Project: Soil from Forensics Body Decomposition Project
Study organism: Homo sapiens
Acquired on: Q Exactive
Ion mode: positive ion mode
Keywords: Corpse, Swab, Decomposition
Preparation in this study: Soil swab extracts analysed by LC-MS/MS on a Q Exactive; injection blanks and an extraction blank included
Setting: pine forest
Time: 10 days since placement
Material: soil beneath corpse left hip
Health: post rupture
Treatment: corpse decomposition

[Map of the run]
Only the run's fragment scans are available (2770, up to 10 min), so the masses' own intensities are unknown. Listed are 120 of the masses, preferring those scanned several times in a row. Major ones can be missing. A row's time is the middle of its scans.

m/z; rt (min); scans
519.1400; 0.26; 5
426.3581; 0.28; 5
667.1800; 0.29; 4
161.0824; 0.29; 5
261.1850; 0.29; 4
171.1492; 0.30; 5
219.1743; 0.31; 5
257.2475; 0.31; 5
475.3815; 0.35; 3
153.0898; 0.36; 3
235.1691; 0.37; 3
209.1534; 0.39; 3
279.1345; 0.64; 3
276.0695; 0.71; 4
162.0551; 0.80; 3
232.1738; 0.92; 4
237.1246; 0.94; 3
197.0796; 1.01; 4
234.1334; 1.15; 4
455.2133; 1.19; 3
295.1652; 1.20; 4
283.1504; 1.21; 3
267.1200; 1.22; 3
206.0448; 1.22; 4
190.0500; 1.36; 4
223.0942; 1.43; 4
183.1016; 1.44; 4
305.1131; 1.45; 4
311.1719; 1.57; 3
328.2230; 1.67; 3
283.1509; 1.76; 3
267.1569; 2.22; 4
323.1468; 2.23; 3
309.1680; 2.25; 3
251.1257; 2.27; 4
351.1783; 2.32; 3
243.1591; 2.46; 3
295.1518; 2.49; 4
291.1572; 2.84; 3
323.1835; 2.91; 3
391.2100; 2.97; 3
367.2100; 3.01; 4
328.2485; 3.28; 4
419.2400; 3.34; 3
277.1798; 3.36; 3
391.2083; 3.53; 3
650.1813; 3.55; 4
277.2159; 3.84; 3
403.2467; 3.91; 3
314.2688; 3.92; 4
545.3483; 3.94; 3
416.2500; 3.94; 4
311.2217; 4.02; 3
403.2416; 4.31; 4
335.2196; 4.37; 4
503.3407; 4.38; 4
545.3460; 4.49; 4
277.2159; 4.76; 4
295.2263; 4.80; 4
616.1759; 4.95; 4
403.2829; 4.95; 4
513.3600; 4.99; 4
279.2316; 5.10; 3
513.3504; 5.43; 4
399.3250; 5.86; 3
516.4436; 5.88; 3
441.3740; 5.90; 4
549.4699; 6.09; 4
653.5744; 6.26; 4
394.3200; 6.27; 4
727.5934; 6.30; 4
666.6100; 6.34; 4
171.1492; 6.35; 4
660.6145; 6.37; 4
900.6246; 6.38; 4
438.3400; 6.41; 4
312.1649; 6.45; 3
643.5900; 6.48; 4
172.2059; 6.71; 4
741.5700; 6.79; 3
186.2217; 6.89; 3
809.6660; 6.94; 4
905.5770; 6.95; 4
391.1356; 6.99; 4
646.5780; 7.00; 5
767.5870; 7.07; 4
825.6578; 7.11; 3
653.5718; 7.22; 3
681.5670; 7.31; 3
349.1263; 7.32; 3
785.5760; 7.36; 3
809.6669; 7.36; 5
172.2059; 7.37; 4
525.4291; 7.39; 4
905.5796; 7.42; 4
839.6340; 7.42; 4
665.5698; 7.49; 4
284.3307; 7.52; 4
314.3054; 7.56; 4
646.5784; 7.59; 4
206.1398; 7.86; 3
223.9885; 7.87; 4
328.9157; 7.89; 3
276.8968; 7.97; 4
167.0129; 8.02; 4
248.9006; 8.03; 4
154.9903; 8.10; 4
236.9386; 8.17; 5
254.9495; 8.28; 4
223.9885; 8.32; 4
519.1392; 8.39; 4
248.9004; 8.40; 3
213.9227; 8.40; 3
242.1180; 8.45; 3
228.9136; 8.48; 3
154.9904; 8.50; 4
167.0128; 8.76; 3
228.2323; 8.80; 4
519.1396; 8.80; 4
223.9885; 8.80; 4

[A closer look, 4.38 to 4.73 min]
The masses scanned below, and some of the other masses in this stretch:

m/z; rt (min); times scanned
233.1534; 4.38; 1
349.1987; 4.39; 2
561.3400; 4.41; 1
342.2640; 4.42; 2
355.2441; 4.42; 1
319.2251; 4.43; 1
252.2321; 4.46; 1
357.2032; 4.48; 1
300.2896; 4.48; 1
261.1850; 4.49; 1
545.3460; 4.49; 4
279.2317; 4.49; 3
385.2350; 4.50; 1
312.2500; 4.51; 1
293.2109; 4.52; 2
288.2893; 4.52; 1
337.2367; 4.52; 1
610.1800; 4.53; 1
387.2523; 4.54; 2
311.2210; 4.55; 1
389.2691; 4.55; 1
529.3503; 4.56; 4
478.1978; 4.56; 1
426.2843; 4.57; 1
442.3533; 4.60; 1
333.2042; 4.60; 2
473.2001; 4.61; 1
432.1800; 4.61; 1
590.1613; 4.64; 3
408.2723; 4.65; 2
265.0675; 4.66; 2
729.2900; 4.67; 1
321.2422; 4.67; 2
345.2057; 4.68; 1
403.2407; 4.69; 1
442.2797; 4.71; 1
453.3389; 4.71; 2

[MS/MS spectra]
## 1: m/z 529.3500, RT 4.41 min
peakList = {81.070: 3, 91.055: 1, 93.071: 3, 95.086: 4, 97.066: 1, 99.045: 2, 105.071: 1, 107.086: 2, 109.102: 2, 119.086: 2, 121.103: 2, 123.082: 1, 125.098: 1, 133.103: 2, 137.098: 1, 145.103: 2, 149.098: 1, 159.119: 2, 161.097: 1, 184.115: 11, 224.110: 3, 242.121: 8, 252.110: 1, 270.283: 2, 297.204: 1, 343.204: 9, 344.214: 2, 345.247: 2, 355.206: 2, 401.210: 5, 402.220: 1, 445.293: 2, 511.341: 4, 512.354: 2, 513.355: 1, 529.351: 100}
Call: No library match. No formula scored well. Losses from the precursor: H2O to 511.341. By mass alone: 119.086 C9H11+, 109.102 C8H13+, 107.086 C8H11+, 95.086 C7H11+, 93.071 C7H9+, 91.055 C7H7+, 81.070 C6H9+.

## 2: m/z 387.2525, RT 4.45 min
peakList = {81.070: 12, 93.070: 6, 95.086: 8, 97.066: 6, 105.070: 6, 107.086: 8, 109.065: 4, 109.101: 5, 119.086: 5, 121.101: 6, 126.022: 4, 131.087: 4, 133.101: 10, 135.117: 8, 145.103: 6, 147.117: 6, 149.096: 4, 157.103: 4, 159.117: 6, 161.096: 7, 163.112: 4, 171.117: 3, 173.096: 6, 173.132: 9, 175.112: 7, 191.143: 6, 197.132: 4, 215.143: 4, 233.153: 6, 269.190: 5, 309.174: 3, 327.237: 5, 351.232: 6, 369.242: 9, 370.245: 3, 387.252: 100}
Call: The ion is C24H35O4+. (p = 0.99).
Assigned peaks: 81.070: C6H9+; 93.070: C7H9+; 95.086: C7H11+; 105.070: C8H9+; 107.086: C8H11+; 109.065: C7H9O+; 109.101: C8H13+; 119.086: C9H11+; 149.096: C10H13O+; 161.096: C11H13O+; 163.112: C11H15O+; 171.117: C13H15+; 173.096: C12H13O+; 173.132: C13H17+; 175.112: C12H15O+; 191.143: C13H19O+; 197.132: C15H17+; 215.143: C15H19O+; 233.153: C15H21O2+; 269.190: C19H25O+; 351.232: C24H31O2+ loss of 2 H2O; 369.242: C24H33O3+ loss of H2O; 387.252: C24H35O4+ (precursor)

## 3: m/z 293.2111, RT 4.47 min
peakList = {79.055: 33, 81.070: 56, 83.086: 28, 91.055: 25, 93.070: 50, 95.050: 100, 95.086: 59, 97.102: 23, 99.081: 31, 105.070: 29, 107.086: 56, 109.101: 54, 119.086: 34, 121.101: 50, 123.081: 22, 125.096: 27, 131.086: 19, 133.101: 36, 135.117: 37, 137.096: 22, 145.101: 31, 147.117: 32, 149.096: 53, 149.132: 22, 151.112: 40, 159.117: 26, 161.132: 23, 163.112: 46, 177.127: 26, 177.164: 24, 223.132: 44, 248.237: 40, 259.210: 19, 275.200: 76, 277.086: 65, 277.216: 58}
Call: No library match. No formula scored well. Losses from the precursor: H2O to 275.200. By mass alone: 161.132 C12H17+, 149.132 C11H17+, 131.086 C10H11+, 119.086 C9H11+, 109.101 C8H13+, 107.086 C8H11+, 105.070 C8H9+, 97.102 C7H13+, 95.086 C7H11+, 93.070 C7H9+, 91.055 C7H7+, 83.086 C6H11+, 81.070 C6H9+, 79.055 C6H7+.

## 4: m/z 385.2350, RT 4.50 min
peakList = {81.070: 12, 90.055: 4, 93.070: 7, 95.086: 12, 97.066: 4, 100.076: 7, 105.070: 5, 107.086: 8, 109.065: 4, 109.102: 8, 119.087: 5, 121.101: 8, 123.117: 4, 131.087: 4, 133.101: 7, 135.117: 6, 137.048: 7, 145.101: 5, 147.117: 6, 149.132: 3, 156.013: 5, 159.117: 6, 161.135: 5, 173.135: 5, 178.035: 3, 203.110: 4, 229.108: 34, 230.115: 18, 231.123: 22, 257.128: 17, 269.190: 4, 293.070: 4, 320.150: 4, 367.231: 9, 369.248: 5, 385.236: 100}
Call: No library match. No formula scored well. By mass alone: 149.132 C11H17+, 123.117 C9H15+, 109.102 C8H13+, 107.086 C8H11+, 105.070 C8H9+, 95.086 C7H11+, 93.070 C7H9+, 90.055 C3H8NO2+, 81.070 C6H9+.

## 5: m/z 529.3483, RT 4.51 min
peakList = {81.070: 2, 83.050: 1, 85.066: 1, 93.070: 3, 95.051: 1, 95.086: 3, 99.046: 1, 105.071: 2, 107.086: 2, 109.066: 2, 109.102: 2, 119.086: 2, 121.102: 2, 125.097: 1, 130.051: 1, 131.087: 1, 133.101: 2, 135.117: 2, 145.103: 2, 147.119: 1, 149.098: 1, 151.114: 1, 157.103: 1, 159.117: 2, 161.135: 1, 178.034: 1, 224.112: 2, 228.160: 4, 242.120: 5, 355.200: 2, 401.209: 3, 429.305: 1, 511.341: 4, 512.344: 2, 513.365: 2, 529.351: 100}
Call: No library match. No formula scored well. Losses from the precursor: H2O to 511.341. By mass alone: 130.051 C5H8NO3+, 119.086 C9H11+, 109.102 C8H13+, 107.086 C8H11+, 95.086 C7H11+, 93.070 C7H9+, 81.070 C6H9+.

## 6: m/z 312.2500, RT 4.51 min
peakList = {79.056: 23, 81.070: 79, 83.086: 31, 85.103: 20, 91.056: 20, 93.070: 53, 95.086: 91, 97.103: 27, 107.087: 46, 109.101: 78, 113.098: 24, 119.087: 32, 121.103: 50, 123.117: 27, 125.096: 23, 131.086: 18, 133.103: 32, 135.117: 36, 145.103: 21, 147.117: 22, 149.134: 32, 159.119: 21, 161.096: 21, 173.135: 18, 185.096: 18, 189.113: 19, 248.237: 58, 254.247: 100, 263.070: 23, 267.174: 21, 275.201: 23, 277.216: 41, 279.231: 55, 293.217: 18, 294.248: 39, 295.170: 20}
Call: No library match. No formula scored well. By mass alone: 109.101 C8H13+, 95.086 C7H11+, 93.070 C7H9+, 83.086 C6H11+, 81.070 C6H9+.

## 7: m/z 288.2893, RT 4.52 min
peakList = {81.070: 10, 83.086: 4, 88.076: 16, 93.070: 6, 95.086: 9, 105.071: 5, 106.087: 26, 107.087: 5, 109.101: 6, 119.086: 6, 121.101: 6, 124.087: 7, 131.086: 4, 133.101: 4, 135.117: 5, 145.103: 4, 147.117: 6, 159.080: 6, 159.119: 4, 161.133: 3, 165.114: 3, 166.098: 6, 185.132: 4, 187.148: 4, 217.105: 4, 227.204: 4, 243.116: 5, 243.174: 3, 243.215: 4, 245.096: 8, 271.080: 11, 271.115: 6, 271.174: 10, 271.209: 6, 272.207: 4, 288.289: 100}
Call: Tentative composition C17H38NO2+.

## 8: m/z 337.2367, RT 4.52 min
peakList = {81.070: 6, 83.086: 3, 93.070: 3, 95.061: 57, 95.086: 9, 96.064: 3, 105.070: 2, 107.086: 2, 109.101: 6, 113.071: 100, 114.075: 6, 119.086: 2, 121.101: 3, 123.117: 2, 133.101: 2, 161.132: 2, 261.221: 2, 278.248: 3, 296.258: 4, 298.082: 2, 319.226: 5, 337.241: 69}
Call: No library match. No formula scored well. By mass alone: 113.071 C5H9N2O+, 109.101 C8H13+, 95.086 C7H11+, 95.061 C5H7N2+, 81.070 C6H9+.

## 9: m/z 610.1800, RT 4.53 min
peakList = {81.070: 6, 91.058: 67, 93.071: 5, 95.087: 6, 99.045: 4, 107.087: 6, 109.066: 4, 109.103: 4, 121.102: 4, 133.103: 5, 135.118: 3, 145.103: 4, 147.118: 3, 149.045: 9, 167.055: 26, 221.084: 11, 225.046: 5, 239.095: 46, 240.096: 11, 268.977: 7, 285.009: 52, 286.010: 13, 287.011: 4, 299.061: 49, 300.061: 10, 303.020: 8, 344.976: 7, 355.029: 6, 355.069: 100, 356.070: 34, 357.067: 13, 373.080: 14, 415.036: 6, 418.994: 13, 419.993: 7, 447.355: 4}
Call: Reads as siloxane background ion. (p = 0.95)

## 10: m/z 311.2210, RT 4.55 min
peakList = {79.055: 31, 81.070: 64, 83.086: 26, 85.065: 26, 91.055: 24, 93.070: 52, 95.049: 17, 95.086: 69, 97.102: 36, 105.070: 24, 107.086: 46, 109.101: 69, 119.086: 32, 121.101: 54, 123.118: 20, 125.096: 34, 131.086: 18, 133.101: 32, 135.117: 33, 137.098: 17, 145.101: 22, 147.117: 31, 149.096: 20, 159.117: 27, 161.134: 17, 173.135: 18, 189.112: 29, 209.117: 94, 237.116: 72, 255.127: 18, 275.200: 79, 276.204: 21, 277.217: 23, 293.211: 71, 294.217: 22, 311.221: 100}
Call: The ion is C18H31O4+. (p = 1.00). Likely class: Fatty Acyls.
Assigned peaks: 79.055: C6H7+; 81.070: C6H9+; 83.086: C6H11+; 85.065: C5H9O+; 91.055: C7H7+; 93.070: C7H9+; 95.049: C6H7O+; 95.086: C7H11+; 97.102: C7H13+; 105.070: C8H9+; 107.086: C8H11+; 109.101: C8H13+; 119.086: C9H11+; 125.096: C8H13O+; 131.086: C10H11+; 149.096: C10H13O+; 189.112: C9H17O4+; 209.117: C12H17O3+; 275.200: C18H27O2+ loss of 2 H2O; 293.211: C18H29O3+ loss of H2O; 311.221: C18H31O4+ (precursor)

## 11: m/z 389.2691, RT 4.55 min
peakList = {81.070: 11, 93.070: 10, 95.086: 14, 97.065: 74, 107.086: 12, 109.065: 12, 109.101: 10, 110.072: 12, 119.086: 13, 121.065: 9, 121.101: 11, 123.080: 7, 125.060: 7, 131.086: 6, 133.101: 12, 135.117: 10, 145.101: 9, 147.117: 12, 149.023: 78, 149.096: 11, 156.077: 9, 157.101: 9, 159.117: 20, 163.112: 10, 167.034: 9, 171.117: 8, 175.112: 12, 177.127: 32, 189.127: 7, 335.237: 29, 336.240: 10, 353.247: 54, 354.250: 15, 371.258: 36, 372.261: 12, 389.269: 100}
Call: The ion is C24H37O4+. (p = 1.00).
Assigned peaks: 81.070: C6H9+; 93.070: C7H9+; 95.086: C7H11+; 97.065: C6H9O+; 107.086: C8H11+; 109.065: C7H9O+; 109.101: C8H13+; 119.086: C9H11+; 121.065: C8H9O+; 123.080: C8H11O+; 125.060: C7H9O2+; 131.086: C10H11+; 149.023: C8H5O3+; 149.096: C10H13O+; 157.101: C12H13+; 163.112: C11H15O+; 167.034: C8H7O4+; 171.117: C13H15+; 175.112: C12H15O+; 177.127: C12H17O+; 189.127: C13H17O+; 335.237: C24H31O+ loss of 3 H2O; 353.247: C24H33O2+ loss of 2 H2O; 371.258: C24H35O3+ loss of H2O; 389.269: C24H37O4+ (precursor)

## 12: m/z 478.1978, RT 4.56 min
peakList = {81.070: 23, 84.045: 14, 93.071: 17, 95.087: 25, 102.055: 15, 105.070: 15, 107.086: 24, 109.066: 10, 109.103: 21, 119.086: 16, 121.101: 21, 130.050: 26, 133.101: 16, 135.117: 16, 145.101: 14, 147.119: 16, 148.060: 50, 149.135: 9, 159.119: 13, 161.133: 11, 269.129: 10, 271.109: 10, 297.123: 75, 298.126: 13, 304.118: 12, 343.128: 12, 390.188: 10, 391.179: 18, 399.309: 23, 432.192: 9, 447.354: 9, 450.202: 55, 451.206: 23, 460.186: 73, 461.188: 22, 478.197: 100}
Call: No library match. Candidate ion formulas, none certain: C26H28N3O6+, score 0.52. Top candidate: [M+H]+ of C26H27N3O6. Assuming C26H28N3O6+: assigned product ions: 460.186 C26H26N3O5+, 450.202 C25H28N3O5+, 432.192 C25H26N3O4+, 343.128 C18H19N2O5+, 304.118 C16H18NO5+, 297.123 C17H17N2O3+, 271.109 C15H15N2O3+, 269.129 C16H17N2O2+, 161.133 C12H17+, 148.060 C5H10NO4+, 130.050 C5H8NO3+, 119.086 C9H11+, 107.086 C8H11+, 105.070 C8H9+, 102.055 C4H8NO2+, 84.045 C4H6NO+, 81.070 C6H9+. Losses from the precursor: H2O to 460.186, CH2O2 to 432.192.

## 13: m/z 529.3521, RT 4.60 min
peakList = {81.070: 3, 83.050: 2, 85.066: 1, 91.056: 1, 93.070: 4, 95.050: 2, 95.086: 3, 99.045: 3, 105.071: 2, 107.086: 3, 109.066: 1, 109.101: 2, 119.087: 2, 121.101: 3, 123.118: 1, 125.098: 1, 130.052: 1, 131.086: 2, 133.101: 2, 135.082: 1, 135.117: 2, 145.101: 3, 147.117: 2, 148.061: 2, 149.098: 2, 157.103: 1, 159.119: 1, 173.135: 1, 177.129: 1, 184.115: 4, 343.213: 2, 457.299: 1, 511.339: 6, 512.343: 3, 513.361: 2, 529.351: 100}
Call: Tentative composition C32H49O6+. This ion alone may not settle the call. (p = 0.70).
Assigned peaks: 81.070: C6H9+; 83.050: C5H7O+; 93.070: C7H9+; 95.086: C7H11+; 99.045: C5H7O2+; 107.086: C8H11+; 109.066: C7H9O+; 109.101: C8H13+; 131.086: C10H11+; 343.213: C18H31O6+; 511.339: C32H47O5+ loss of H2O; 529.351: C32H49O6+ (precursor)

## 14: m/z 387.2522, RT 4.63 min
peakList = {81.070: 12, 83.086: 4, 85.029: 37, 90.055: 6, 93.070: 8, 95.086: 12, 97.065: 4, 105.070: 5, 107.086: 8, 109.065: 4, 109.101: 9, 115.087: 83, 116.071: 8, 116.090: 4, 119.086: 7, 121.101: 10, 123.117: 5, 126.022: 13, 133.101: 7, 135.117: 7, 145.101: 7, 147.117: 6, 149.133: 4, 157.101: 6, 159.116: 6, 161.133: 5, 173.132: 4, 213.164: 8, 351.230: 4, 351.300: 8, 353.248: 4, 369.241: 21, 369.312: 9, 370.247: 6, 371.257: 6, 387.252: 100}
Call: Tentative composition C24H35O4+. A better scan would help confirm this.

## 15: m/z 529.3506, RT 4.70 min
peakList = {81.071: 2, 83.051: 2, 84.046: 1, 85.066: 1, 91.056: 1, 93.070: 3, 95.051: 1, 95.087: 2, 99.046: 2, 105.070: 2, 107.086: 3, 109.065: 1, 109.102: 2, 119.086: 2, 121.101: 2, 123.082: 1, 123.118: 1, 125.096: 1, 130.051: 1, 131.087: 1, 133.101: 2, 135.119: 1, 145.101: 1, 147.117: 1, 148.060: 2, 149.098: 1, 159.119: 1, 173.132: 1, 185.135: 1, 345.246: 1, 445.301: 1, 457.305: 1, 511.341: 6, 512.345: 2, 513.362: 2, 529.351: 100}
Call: Tentative composition C32H49O6+. This ion alone may not settle the call. (p = 0.70).
Assigned peaks: 81.071: C6H9+; 85.066: C5H9O+; 91.056: C7H7+; 93.070: C7H9+; 105.070: C8H9+; 107.086: C8H11+; 109.065: C7H9O+; 109.102: C8H13+; 119.086: C9H11+; 125.096: C8H13O+; 173.132: C13H17+; 511.341: C32H47O5+ loss of H2O; 529.351: C32H49O6+ (precursor)

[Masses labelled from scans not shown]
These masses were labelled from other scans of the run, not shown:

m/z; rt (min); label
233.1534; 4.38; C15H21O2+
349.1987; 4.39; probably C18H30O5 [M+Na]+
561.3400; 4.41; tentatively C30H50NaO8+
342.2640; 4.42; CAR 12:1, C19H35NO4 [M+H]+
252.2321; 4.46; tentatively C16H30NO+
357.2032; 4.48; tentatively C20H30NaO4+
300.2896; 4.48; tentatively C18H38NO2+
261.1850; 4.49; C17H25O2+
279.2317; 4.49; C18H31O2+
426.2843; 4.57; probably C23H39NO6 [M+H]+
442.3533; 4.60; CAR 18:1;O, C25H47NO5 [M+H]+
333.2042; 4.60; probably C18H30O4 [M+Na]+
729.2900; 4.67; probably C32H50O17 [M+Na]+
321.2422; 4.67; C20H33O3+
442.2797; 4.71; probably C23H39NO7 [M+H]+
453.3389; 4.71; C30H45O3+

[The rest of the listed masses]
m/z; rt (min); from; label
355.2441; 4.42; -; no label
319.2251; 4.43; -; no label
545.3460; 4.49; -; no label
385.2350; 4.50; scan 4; no label
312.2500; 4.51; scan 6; no label
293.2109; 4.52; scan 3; no label
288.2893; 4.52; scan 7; tentatively C17H38NO2+
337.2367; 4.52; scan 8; no label
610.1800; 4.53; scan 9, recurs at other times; probably a siloxane background ion (perhaps background, or a peak's tail)
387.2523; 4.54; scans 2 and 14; C24H35O4+
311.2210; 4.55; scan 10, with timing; probably [M+H]+ of the molecule that gives 333.2042 (C18H30O4)
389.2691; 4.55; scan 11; C24H37O4+
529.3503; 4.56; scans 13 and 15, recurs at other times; tentatively C32H49O6+ (perhaps background, or a peak's tail)
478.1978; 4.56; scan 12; no label
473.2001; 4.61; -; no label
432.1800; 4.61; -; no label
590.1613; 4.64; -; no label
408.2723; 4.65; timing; probably [M+H-H2O]+ of the molecule that gives 426.2843 (C23H39NO6)
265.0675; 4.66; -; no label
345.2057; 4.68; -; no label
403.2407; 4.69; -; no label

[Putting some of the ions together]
- At 4.57 min, 2 masses probably come from one molecule, C23H39NO6: 426.2843 [M+H]+ and 408.2723 [M+H-H2O]+.
- At 4.60 min, 2 masses probably come from one molecule, C18H30O4: 333.2042 [M+Na]+ and 311.2210 [M+H]+.